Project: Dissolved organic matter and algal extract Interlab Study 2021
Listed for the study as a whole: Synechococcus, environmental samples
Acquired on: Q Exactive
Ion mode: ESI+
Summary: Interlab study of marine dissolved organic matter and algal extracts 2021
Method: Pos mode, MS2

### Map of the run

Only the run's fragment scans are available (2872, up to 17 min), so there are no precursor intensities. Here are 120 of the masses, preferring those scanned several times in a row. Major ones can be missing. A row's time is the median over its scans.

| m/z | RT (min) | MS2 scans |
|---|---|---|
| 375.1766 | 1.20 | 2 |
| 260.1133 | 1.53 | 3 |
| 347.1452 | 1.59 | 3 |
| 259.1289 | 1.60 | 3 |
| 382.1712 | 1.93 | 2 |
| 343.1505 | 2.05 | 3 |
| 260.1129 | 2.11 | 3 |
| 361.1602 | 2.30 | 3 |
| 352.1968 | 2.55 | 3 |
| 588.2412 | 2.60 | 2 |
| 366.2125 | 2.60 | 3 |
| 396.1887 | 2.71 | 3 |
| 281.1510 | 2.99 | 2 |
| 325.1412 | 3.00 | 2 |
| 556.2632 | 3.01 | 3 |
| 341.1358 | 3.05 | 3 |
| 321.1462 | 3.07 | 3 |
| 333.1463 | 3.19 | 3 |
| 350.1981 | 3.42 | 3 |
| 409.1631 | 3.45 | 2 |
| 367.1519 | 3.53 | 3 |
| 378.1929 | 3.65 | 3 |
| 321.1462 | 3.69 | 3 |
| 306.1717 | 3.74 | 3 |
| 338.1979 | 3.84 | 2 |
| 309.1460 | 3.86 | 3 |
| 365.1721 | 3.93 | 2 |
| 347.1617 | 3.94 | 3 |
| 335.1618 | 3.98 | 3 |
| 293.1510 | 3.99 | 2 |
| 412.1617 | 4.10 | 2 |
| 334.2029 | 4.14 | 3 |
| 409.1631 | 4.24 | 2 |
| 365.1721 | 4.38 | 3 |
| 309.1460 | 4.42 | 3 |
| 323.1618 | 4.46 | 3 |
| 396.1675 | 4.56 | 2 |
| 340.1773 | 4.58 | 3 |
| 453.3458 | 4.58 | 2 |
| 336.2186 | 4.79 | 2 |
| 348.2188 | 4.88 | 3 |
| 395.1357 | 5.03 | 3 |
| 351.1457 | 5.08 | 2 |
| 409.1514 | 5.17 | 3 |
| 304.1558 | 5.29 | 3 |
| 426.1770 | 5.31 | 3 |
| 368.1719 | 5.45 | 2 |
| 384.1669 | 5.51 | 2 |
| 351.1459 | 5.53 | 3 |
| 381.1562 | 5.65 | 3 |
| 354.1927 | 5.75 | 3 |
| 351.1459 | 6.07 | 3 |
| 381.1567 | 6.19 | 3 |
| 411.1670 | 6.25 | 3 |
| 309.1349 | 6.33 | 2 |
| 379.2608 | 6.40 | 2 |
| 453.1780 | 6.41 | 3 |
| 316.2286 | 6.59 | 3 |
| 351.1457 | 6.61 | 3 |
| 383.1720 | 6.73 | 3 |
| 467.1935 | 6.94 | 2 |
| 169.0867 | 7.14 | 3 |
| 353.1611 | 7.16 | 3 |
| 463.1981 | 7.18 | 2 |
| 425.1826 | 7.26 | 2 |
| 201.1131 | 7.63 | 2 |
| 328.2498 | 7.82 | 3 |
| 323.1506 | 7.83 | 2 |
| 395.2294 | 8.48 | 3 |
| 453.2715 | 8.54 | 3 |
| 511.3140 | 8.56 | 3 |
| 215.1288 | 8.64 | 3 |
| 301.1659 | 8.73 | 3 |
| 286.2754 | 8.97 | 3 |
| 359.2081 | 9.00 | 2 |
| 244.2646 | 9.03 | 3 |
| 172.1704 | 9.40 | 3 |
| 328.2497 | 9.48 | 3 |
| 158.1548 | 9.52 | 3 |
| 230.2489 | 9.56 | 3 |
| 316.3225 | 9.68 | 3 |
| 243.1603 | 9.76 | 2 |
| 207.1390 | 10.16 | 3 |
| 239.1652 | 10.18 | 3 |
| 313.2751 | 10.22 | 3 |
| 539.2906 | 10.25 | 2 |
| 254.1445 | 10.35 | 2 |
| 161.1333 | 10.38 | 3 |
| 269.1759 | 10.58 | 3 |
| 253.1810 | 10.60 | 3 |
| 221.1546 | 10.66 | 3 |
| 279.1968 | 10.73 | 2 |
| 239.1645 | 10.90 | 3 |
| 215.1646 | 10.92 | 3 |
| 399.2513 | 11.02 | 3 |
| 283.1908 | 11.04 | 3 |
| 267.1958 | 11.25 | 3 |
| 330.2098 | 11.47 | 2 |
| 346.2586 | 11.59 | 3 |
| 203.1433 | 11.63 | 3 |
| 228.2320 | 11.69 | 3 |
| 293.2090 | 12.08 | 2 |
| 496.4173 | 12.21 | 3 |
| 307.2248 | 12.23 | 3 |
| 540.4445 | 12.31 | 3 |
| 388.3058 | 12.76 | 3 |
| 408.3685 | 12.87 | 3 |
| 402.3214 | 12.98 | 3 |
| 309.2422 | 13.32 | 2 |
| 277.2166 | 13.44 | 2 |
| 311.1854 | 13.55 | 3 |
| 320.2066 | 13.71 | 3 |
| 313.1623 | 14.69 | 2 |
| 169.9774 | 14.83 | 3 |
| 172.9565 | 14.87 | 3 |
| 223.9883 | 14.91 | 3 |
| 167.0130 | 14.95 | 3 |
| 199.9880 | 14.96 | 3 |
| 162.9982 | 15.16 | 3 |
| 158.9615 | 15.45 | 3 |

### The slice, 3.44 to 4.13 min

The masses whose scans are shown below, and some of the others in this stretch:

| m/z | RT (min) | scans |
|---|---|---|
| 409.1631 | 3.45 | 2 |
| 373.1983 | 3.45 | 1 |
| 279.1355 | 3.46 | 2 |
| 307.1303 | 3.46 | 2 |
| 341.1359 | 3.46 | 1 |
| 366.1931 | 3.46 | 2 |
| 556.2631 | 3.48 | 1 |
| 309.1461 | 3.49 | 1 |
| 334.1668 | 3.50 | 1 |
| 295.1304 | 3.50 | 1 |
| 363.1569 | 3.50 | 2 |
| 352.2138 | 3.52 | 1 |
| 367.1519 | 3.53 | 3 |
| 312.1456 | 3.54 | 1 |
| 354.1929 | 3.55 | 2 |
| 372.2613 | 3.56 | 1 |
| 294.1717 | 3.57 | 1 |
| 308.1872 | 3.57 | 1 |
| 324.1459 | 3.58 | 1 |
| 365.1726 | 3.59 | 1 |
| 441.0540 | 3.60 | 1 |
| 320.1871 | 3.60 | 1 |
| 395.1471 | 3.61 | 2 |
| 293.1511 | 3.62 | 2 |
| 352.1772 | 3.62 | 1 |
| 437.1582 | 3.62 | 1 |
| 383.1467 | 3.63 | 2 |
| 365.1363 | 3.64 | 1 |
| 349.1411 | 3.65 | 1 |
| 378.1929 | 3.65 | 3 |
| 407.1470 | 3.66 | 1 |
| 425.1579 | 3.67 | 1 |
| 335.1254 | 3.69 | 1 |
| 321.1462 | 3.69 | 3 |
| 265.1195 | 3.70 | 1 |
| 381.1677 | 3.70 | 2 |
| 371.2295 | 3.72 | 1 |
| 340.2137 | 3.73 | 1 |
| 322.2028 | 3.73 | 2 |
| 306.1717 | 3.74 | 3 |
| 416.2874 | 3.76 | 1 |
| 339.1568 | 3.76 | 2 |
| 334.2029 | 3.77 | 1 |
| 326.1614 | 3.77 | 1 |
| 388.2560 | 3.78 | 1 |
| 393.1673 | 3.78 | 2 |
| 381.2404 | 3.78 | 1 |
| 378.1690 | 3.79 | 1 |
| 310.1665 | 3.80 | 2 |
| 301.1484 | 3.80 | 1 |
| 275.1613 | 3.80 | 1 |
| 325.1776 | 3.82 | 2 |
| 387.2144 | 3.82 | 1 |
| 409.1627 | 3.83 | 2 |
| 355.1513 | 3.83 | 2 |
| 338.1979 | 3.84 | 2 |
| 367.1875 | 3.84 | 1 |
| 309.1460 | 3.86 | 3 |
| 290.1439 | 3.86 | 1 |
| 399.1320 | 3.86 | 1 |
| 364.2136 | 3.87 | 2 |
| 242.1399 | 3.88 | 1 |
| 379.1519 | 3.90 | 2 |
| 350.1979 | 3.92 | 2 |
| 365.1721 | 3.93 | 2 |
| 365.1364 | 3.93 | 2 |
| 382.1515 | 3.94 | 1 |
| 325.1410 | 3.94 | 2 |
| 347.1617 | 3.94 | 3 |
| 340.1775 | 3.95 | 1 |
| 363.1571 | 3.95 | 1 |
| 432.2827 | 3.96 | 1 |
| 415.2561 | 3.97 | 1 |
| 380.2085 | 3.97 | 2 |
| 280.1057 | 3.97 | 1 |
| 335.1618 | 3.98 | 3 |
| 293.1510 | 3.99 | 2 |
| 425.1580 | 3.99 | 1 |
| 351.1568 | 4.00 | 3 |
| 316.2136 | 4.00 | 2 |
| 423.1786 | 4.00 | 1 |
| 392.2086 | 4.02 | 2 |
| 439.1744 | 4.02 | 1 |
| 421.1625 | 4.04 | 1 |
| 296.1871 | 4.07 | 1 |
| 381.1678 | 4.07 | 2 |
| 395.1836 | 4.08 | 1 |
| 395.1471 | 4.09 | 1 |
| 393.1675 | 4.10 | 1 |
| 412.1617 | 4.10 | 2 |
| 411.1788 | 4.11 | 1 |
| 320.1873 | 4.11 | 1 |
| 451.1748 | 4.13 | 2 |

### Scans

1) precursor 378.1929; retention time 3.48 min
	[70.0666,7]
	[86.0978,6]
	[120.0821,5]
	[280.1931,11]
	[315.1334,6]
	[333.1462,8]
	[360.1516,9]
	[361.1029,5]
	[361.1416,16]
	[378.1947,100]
Best ion formula, uncertain: C20H28NO6+.
Annotated peaks:
  70.0666 = C4H8N+
  86.0978 = C5H12N+
  120.0821 = C8H10N+
  280.1931 = C16H26NO3+ (loss of C4H2O3)
  378.1947 = C20H28NO6+ precursor

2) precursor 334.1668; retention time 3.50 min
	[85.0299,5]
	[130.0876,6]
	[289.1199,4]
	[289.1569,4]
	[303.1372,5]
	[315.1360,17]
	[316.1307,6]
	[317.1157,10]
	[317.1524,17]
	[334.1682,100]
Low-mass fragments fit 130.0876 C6H12NO2+. Formula: undetermined. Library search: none.

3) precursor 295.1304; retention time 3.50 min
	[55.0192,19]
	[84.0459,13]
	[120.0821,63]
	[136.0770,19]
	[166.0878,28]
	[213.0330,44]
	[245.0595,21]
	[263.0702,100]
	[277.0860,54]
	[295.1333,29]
C14H19N2O5+; most likely C14H18N2O5 as [M+H]+. No structure assigned.

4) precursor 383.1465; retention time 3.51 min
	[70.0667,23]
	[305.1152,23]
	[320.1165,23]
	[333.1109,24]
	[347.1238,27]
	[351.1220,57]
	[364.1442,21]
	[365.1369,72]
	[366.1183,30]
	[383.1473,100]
Neutral losses: H2O to 365.1369, CH4O to 351.1220. Formula: undetermined. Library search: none.

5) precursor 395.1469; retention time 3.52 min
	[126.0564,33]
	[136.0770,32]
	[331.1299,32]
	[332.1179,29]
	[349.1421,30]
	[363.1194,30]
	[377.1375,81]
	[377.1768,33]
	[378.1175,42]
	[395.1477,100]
Best ion formula, uncertain: C18H23N2O8+. A better scan would help confirm this.
Annotated peaks:
  126.0564 = C6H8NO2+
  136.0770 = C8H10NO+
  331.1299 = C14H21NO8+•
  349.1421 = C17H21N2O6+ (loss of CH2O2)
  377.1375 = C18H21N2O7+ (loss of H2O)
  395.1477 = C18H23N2O8+ precursor

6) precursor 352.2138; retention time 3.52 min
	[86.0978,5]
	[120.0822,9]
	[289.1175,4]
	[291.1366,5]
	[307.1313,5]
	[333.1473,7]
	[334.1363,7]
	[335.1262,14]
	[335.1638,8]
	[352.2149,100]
Low-mass fragments fit 120.0822 C8H10N+. Formula: undetermined. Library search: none.

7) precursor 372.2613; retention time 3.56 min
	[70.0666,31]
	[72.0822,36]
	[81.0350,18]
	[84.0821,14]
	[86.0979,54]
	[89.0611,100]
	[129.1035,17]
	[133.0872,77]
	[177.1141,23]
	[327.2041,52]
Neutral losses: C2H7N to 327.2041. Low-mass fragments fit 129.1035 C6H13N2O+. Formula: undetermined. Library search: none.

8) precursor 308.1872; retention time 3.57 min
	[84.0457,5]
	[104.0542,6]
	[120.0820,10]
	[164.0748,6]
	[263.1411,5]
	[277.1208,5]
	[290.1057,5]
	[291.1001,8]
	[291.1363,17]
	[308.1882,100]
Best ion formula, uncertain: C17H26NO4+. This spectrum alone may not be enough to confirm it.

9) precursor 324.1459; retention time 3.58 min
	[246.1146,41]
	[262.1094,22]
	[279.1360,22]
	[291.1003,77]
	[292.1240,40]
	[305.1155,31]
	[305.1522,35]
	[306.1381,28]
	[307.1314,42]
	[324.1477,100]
Best ion formula, uncertain: C16H22NO6+. This ion alone may not settle the call.

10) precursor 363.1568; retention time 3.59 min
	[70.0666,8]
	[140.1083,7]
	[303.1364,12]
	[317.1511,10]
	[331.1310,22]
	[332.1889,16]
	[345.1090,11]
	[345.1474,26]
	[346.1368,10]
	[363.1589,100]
Best ion formula, uncertain: C18H23N2O6+. A better scan would help confirm this.
Annotated peaks:
  70.0666 = C4H8N+
  140.1083 = C8H14NO+
  303.1364 = C16H19N2O4+ (loss of C2H4O2)
  331.1310 = C17H19N2O5+ (loss of CH4O)
  345.1474 = C18H21N2O5+ (loss of H2O)
  363.1589 = C18H23N2O6+ precursor

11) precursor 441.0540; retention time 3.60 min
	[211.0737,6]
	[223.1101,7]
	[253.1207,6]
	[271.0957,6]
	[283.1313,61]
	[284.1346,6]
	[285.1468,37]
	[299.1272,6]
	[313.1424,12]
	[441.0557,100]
Formula: undetermined. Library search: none.

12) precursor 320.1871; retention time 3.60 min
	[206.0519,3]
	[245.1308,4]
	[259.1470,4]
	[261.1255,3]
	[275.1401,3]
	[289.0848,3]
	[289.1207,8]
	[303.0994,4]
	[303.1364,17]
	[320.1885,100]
Reads as metal adduct ion.

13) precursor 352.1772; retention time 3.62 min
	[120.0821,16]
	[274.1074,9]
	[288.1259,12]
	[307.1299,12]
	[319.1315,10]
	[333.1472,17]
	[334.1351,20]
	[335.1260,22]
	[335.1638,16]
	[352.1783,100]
Low-mass fragments fit 120.0821 C8H10N+. Formula: undetermined. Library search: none.

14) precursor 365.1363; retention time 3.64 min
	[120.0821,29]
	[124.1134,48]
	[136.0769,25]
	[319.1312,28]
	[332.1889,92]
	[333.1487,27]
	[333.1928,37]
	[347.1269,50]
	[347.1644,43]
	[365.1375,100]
Best ion formula, uncertain: C17H21N2O7+.
Annotated peaks:
  120.0821 = C8H10N+
  124.1134 = C8H14N+
  136.0769 = C8H10NO+
  319.1312 = C16H19N2O5+ (loss of CH2O2)
  347.1269 = C17H19N2O6+ (loss of H2O)
  365.1375 = C17H21N2O7+ precursor

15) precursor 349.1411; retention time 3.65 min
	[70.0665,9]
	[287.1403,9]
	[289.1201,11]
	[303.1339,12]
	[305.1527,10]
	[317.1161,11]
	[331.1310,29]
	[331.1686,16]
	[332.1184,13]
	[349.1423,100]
Best ion formula, uncertain: C17H21N2O6+.
Structure candidates for C17H20N2O6 [M+H]+, most likely first:
  11% O=C(O)C1=CC(=CCNCCc2ccc(O)c(O)c2)CC(C(=O)O)N1
  89% not listed
Annotated peaks:
  70.0665 = C4H8N+
  289.1201 = C15H17N2O4+ (loss of C2H4O2)
  305.1527 = C16H21N2O4+ (loss of CO2)
  317.1161 = C16H17N2O5+ (loss of CH4O)
  331.1310 = C17H19N2O5+ (loss of H2O)
  349.1423 = C17H21N2O6+ precursor

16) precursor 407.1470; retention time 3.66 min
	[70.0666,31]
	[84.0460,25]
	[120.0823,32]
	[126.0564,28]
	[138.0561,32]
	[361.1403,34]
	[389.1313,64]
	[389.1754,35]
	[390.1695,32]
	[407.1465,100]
Low-mass fragments fit 138.0561 C7H8NO2+, 126.0564 C6H8NO2+, 120.0823 C8H10N+. Formula: undetermined. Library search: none.

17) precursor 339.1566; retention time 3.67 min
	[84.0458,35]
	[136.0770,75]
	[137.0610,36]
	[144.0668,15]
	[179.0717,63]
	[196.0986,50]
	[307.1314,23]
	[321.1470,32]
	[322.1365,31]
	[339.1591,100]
Tentatively COC(=O)C(N)CCC(=O)NC(Cc1ccc(O)cc1)C(=O)OC or a related isomer (C16H22N2O6, [M+H]+). Likely class: Carboxylic acids and derivatives.
Structure candidates for C16H22N2O6 [M+H]+, most likely first:
  27% COC(=O)C(N)CCC(=O)NC(Cc1ccc(O)cc1)C(=O)OC
  73% not listed
Annotated peaks:
  84.0458 = C4H6NO+
  136.0770 = C8H10NO+
  137.0610 = C8H9O2+
  144.0668 = C6H10NO3+
  179.0717 = C10H11O3+
  196.0986 = C10H14NO3+
  307.1314 = C15H19N2O5+ (loss of CH4O)
  321.1470 = C16H21N2O5+ (loss of H2O)
  339.1591 = C16H23N2O6+ precursor

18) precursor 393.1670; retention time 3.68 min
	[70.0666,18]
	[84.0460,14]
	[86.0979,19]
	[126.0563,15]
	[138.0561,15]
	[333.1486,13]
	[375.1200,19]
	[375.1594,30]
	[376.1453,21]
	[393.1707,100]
Best ion formula, uncertain: C19H25N2O7+.
Annotated peaks:
  70.0666 = C4H8N+
  84.0460 = C4H6NO+
  86.0979 = C5H12N+
  126.0563 = C6H8NO2+
  138.0561 = C7H8NO2+
  333.1486 = C17H21N2O5+ (loss of C2H4O2)
  375.1594 = C19H23N2O6+ (loss of H2O)
  393.1707 = C19H25N2O7+ precursor

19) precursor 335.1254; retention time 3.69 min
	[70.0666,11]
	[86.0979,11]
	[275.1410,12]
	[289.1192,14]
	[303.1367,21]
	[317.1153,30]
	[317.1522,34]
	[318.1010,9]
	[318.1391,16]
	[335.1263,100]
Best ion formula, uncertain: C16H19N2O6+. Possibly formed in the source.
Annotated peaks:
  70.0666 = C4H8N+
  86.0979 = C5H12N+
  317.1153 = C16H17N2O5+ (loss of H2O)
  318.1010 = C16H16NO6+ (loss of NH3)
  335.1263 = C16H19N2O6+ precursor

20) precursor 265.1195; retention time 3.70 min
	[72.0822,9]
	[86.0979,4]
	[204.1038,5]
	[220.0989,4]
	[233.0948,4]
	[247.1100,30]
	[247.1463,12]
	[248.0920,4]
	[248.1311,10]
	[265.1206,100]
Ion formula C13H17N2O4+; adduct and structure open.
Annotated peaks:
  72.0822 = C4H10N+
  86.0979 = C5H12N+
  204.1038 = C12H14NO2+ (loss of CH3NO2)
  220.0989 = C12H14NO3+ (loss of CH3NO)
  233.0948 = C12H13N2O3+ (loss of CH4O)
  247.1100 = C13H15N2O3+ (loss of H2O)
  265.1206 = C13H17N2O4+ precursor

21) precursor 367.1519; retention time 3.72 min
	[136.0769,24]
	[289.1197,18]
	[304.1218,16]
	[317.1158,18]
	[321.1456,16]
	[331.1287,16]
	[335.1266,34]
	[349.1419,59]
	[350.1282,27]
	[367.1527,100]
Best ion formula, uncertain: C17H23N2O7+.
Annotated peaks:
  136.0769 = C8H10NO+
  304.1218 = C16H18NO5+ (loss of CH5NO2)
  317.1158 = C16H17N2O5+
  335.1266 = C16H19N2O6+ (loss of CH4O)
  349.1419 = C17H21N2O6+ (loss of H2O)
  367.1527 = C17H23N2O7+ precursor

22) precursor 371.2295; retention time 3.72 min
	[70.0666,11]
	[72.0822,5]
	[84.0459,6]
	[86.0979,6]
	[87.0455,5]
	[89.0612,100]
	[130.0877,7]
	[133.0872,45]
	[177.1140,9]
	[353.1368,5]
Low-mass fragments fit 130.0877 C6H12NO2+. Formula: undetermined. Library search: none.

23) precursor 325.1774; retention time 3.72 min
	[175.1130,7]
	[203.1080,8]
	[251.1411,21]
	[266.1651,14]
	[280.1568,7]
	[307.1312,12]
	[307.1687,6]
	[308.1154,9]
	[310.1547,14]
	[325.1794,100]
Best ion formula, uncertain: C16H25N2O5+.
Annotated peaks:
  175.1130 = C12H15O+
  203.1080 = C13H15O2+
  251.1411 = C13H19N2O3+ (loss of C3H6O2)
  266.1651 = C14H22N2O3+•
  280.1568 = C15H22NO4+ (loss of CH3NO)
  307.1687 = C16H23N2O4+ (loss of H2O)
  310.1547 = C15H22N2O5+•
  325.1794 = C16H25N2O5+ precursor

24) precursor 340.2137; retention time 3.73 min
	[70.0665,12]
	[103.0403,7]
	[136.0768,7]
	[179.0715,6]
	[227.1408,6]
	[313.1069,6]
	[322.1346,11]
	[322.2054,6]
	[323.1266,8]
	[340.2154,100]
Ion formula C18H30NO5+; adduct and structure open.
Annotated peaks:
  70.0665 = C4H8N+
  103.0403 = C4H7O3+
  136.0768 = C8H10NO+
  179.0715 = C10H11O3+
  340.2154 = C18H30NO5+ precursor

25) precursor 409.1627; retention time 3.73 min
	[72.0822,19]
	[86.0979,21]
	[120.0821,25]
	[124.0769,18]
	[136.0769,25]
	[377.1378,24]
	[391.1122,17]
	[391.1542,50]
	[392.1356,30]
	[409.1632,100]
Best ion formula, uncertain: C19H25N2O8+. This ion alone may not settle the call.
Annotated peaks:
  72.0822 = C4H10N+
  86.0979 = C5H12N+
  120.0821 = C8H10N+
  124.0769 = C7H10NO+
  136.0769 = C8H10NO+
  377.1378 = C18H21N2O7+ (loss of CH4O)
  391.1542 = C19H23N2O7+ (loss of H2O)
  409.1632 = C19H25N2O8+ precursor

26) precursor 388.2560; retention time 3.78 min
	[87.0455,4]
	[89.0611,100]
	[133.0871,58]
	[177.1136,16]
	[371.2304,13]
Likely Octaethylene glycol, OCCOCCOCCOCCOCCOCCOCCOCCO (C16H34O9, [M+NH4]+). Likely class: Organooxygen compounds.
Structure candidates for C16H34O9 [M+NH4]+, most likely first:
  89% Octaethylene glycol, OCCOCCOCCOCCOCCOCCOCCOCCO
  11% not listed
Annotated peaks:
  87.0455 = C4H7O2+
  89.0611 = C4H9O2+
  177.1136 = C8H17O4+
  371.2304 = C16H35O9+ (loss of NH3)

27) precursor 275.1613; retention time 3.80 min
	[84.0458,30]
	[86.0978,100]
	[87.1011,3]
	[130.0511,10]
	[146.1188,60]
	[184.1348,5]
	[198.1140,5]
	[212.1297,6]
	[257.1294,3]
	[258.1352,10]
C12H23N2O5+; most likely C12H22N2O5 as [M+H]+. No structure assigned. Likely class: Carboxylic acids and derivatives.
Structure candidates for C12H22N2O5 [M+H]+, most likely first:
  23% COC(=O)C(CC(C)C)NC(=O)CCC(N)C(=O)O (in silico)
  77% not listed
Annotated peaks:
  84.0458 = C4H6NO+
  86.0978 = C5H12N+
  130.0511 = C5H8NO3+
  146.1188 = C7H16NO2+
  184.1348 = C10H18NO2+ (loss of C2H5NO3)
  198.1140 = C10H16NO3+ (loss of C2H7NO2)
  212.1297 = C11H18NO3+ (loss of CH5NO2)
  258.1352 = C12H20NO5+ (loss of NH3)

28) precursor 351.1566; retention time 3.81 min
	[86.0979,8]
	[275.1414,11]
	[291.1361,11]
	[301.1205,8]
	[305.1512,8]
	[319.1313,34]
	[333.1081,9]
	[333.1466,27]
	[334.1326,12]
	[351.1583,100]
Ion formula C17H23N2O6+; adduct and structure open.
Annotated peaks:
  86.0979 = C5H12N+
  275.1414 = C15H19N2O3+ (loss of C2H4O3)
  291.1361 = C15H19N2O4+ (loss of C2H4O2)
  301.1205 = C16H17N2O4+
  305.1512 = C16H21N2O4+ (loss of CH2O2)
  319.1313 = C16H19N2O5+ (loss of CH4O)
  333.1466 = C17H21N2O5+ (loss of H2O)
  334.1326 = C17H20NO6+ (loss of NH3)
  351.1583 = C17H23N2O6+ precursor

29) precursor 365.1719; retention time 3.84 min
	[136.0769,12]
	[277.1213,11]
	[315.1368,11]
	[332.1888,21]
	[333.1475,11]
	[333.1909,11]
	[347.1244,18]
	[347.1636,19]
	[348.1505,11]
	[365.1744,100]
Best ion formula, uncertain: C18H25N2O6+. A better scan would help confirm this.
Annotated peaks:
  136.0769 = C8H10NO+
  277.1213 = C14H17N2O4+ (loss of C4H8O2)
  315.1368 = C17H19N2O4+
  333.1475 = C17H21N2O5+ (loss of CH4O)
  347.1636 = C18H23N2O5+ (loss of H2O)
  365.1744 = C18H25N2O6+ precursor

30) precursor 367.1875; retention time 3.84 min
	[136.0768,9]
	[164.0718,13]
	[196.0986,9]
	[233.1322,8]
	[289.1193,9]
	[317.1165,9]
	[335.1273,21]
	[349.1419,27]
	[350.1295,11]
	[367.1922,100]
Low-mass fragments fit 136.0768 C8H10NO+. Formula: undetermined. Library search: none.

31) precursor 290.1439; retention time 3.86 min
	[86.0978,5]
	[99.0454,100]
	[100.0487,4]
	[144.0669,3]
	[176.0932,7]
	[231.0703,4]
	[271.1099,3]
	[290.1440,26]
Ion formula C13H24NO4S+; adduct and structure open.
Annotated peaks:
  86.0978 = C5H12N+
  99.0454 = C5H7O2+
  176.0932 = C7H14NO4+
  290.1440 = C13H24NO4S+ precursor

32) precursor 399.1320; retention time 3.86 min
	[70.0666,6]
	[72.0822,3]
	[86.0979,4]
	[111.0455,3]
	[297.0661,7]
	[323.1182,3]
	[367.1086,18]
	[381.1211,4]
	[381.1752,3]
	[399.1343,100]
Reads as metal adduct ion.

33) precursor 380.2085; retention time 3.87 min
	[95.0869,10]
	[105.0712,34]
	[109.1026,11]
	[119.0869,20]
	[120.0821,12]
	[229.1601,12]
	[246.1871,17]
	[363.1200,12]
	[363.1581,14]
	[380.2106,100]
C20H30NO6+; most likely C20H29NO6 as [M+H]+. No structure assigned.
Annotated peaks:
  95.0869 = C7H11+
  105.0712 = C8H9+
  109.1026 = C8H13+
  119.0869 = C9H11+
  120.0821 = C8H10N+
  229.1601 = C16H21O+
  246.1871 = C16H24NO+
  380.2106 = C20H30NO6+ precursor

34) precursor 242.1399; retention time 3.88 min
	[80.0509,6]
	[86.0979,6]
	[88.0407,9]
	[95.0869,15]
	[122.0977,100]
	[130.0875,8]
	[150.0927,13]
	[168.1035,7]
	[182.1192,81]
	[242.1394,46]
Tentatively C=C(C)C1CNC(C(=O)OC)C1CC(=O)OC (C12H19NO4, [M+H]+). Likely class: Carboxylic acids and derivatives.
Structure candidates for C12H19NO4 [M+H]+, most likely first:
  62% C=C(C)C1CNC(C(=O)OC)C1CC(=O)OC
  38% not listed
Annotated peaks:
  80.0509 = C5H6N+
  86.0979 = C5H12N+
  88.0407 = C3H6NO2+
  95.0869 = C7H11+
  122.0977 = C8H12N+
  130.0875 = C6H12NO2+
  150.0927 = C9H12NO+ (loss of C3H8O3)
  168.1035 = C9H14NO2+ (loss of C3H6O2)
  182.1192 = C10H16NO2+ (loss of C2H4O2)
  242.1394 = C12H20NO4+ precursor

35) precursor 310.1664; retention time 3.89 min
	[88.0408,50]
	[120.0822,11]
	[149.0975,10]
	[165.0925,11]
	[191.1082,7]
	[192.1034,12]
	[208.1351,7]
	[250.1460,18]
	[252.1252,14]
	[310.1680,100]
Ion formula C16H24NO5+; adduct and structure open.
Annotated peaks:
  88.0408 = C3H6NO2+
  120.0822 = C8H10N+
  149.0975 = C10H13O+
  165.0925 = C10H13O2+
  191.1082 = C12H15O2+
  192.1034 = C11H14NO2+
  208.1351 = C12H18NO2+
  250.1460 = C14H20NO3+ (loss of C2H4O2)
  252.1252 = C13H18NO4+ (loss of C3H6O)
  310.1680 = C16H24NO5+ precursor

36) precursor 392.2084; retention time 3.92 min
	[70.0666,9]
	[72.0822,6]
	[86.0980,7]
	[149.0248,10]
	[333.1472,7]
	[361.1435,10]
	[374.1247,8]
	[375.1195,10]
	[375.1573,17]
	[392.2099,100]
Formula: undetermined. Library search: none.

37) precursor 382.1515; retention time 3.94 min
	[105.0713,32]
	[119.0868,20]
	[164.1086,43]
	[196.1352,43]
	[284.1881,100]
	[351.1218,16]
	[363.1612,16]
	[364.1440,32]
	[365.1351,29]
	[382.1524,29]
Low-mass fragments fit 164.1086 C10H14NO+, 119.0868 C9H11+, 105.0713 C8H9+. Formula: undetermined. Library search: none.

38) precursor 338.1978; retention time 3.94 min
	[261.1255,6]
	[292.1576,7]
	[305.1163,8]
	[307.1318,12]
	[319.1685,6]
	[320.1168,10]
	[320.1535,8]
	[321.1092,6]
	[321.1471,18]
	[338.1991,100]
Neutral losses: C2H6O to 292.1576. Formula: undetermined. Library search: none.

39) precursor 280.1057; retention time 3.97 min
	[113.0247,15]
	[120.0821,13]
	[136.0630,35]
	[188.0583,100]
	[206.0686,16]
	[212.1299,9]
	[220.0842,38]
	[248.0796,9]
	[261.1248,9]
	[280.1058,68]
C11H14N5O4+; most likely C11H13N5O4 as [M+H]+. No structure assigned. Likely class: Carboxylic acids and derivatives.
Structure candidates for C11H13N5O4 [M+H]+, most likely first:
  17% COC(=O)CC(Nc1ncnc2nc[nH]c12)C(=O)OC (in silico)
  83% not listed
Annotated peaks:
  113.0247 = C5H5O3+
  120.0821 = C8H10N+
  136.0630 = C5H6N5+
  188.0583 = C8H6N5O+ (loss of C3H8O3)
  206.0686 = C8H8N5O2+ (loss of C3H6O2)
  220.0842 = C9H10N5O2+ (loss of C2H4O2)
  248.0796 = C10H10N5O3+ (loss of CH4O)
  280.1058 = C11H14N5O4+ precursor

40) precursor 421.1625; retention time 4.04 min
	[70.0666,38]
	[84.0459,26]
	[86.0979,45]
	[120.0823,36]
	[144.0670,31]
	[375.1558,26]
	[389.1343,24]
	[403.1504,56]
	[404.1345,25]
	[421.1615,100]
Low-mass fragments fit 144.0670 C6H10NO3+, 120.0823 C8H10N+. Formula: undetermined. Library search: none.

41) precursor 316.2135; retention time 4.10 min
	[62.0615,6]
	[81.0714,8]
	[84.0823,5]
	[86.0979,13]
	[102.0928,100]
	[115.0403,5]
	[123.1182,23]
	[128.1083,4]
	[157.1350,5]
C16H30NO5+; most likely C16H29NO5 as [M+H]+. No structure assigned. Likely class: Fatty Acyls.
Structure candidates for C16H29NO5 [M+H]+, most likely first:
  10% COC(=O)CCC(=O)OCCN1C(C)(C)CC(O)CC1(C)C
  4% CC1(C)CC(OC(=O)CCCC(=O)O)CC(C)(C)N1CCO (in silico)
  4% COC(=O)CCC(=O)OC1CC(C)(C)N(CCO)C(C)(C)C1 (in silico)
  82% not listed
Annotated peaks:
  62.0615 = C2H8NO+
  81.0714 = C6H9+
  84.0823 = C5H10N+
  86.0979 = C5H12N+
  102.0928 = C5H12NO+
  115.0403 = C5H7O3+
  123.1182 = C9H15+

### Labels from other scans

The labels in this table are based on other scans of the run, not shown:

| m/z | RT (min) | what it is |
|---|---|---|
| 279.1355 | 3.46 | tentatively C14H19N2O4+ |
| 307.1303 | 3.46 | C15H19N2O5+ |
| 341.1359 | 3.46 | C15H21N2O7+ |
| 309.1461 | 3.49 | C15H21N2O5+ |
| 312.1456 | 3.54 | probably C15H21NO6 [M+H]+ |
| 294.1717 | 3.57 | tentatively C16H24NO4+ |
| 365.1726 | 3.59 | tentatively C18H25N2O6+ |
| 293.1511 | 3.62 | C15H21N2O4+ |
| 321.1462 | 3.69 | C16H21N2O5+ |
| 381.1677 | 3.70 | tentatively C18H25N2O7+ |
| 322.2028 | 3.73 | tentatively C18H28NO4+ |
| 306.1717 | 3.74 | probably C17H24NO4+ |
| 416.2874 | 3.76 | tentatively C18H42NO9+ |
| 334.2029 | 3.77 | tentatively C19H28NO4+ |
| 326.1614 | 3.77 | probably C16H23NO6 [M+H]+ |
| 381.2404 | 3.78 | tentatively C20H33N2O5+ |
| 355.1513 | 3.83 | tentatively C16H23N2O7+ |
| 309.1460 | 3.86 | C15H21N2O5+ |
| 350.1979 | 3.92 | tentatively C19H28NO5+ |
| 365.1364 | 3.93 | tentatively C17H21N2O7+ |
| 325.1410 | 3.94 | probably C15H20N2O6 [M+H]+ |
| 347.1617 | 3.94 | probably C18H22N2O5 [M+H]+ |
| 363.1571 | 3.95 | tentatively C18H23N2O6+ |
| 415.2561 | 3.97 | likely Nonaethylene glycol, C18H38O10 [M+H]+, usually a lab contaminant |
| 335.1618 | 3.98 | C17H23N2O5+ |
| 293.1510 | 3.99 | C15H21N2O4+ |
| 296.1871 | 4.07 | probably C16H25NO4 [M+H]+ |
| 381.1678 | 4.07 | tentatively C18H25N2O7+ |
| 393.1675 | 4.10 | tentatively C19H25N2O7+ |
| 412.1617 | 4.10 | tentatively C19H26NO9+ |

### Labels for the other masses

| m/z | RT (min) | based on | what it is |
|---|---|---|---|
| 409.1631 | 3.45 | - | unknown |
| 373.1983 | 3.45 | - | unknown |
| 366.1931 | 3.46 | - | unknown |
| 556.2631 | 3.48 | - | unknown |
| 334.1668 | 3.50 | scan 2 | unknown |
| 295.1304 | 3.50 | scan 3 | probably C14H18N2O5 [M+H]+ |
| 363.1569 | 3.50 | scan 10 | tentatively C18H23N2O6+ |
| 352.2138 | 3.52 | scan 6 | unknown |
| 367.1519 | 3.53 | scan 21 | tentatively C17H23N2O7+ |
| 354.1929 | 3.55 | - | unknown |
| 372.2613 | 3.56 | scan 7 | unknown |
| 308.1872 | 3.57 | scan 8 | tentatively C17H26NO4+ |
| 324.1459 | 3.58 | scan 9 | tentatively C16H22NO6+ |
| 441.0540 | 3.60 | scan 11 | unknown |
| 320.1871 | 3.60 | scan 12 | probably a metal adduct ion |
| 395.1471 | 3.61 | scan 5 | tentatively C18H23N2O8+ |
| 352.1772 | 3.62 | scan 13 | unknown |
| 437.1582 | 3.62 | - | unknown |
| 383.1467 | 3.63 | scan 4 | unknown |
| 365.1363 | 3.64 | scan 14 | tentatively C17H21N2O7+ |
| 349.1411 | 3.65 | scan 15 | tentatively C17H21N2O6+ |
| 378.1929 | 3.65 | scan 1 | tentatively C20H28NO6+ |
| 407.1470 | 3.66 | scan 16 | unknown |
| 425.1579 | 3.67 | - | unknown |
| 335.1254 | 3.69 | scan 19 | tentatively C16H19N2O6+ |
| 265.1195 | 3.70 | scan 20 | C13H17N2O4+ |
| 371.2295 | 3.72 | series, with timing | probably [M+H]+ of the molecule that gives 388.2560 (likely Octaethylene glycol), usually a lab contaminant |
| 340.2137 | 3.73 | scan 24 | C18H30NO5+ |
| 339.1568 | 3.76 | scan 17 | tentatively COC(=O)C(N)CCC(=O)NC(Cc1ccc(O)cc1)C(=O)OC or an isomer, C16H22N2O6 [M+H]+ |
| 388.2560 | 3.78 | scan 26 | likely Octaethylene glycol, C16H34O9 [M+NH4]+, usually a lab contaminant |
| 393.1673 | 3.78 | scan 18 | tentatively C19H25N2O7+ |
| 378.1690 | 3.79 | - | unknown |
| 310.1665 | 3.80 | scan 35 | C16H24NO5+ |
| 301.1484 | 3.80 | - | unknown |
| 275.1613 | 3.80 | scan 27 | probably C12H22N2O5 [M+H]+ |
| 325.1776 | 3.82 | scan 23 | tentatively C16H25N2O5+ |
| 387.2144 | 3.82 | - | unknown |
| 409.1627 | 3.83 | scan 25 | tentatively C19H25N2O8+ |
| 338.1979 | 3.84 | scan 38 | unknown |
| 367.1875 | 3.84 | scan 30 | unknown |
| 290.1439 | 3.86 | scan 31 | C13H24NO4S+ |
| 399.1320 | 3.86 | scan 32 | probably a metal adduct ion |
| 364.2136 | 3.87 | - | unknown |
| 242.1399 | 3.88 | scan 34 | tentatively C=C(C)C1CNC(C(=O)OC)C1CC(=O)OC, C12H19NO4 [M+H]+ |
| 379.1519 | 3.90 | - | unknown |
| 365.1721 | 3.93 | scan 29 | tentatively C18H25N2O6+ |
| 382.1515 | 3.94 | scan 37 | unknown |
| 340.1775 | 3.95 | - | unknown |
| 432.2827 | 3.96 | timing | probably [M+NH4]+ of the molecule that gives 415.2561 (likely Nonaethylene glycol), usually a lab contaminant |
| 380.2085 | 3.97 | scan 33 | probably C20H29NO6 [M+H]+ |
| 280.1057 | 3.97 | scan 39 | probably C11H13N5O4 [M+H]+ |
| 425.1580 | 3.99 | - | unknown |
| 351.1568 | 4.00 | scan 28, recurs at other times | C17H23N2O6+ (perhaps background, or a peak's tail) |
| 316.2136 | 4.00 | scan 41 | probably C16H29NO5 [M+H]+ |
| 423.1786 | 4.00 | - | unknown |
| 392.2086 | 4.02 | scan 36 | unknown |
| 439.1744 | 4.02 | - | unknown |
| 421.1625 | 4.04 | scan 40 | unknown |
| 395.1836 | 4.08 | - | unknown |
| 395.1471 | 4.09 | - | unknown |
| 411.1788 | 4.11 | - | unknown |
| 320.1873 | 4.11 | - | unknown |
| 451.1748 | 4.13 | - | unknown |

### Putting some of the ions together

- At 3.78 min, 2 masses probably come from one molecule, likely Octaethylene glycol (C16H34O9), usually a lab contaminant: 388.2560 [M+NH4]+ and 371.2295 [M+H]+.
- At 3.97 min, 2 masses probably come from one molecule, likely Nonaethylene glycol (C18H38O10), usually a lab contaminant: 415.2561 [M+H]+ and 432.2827 [M+NH4]+.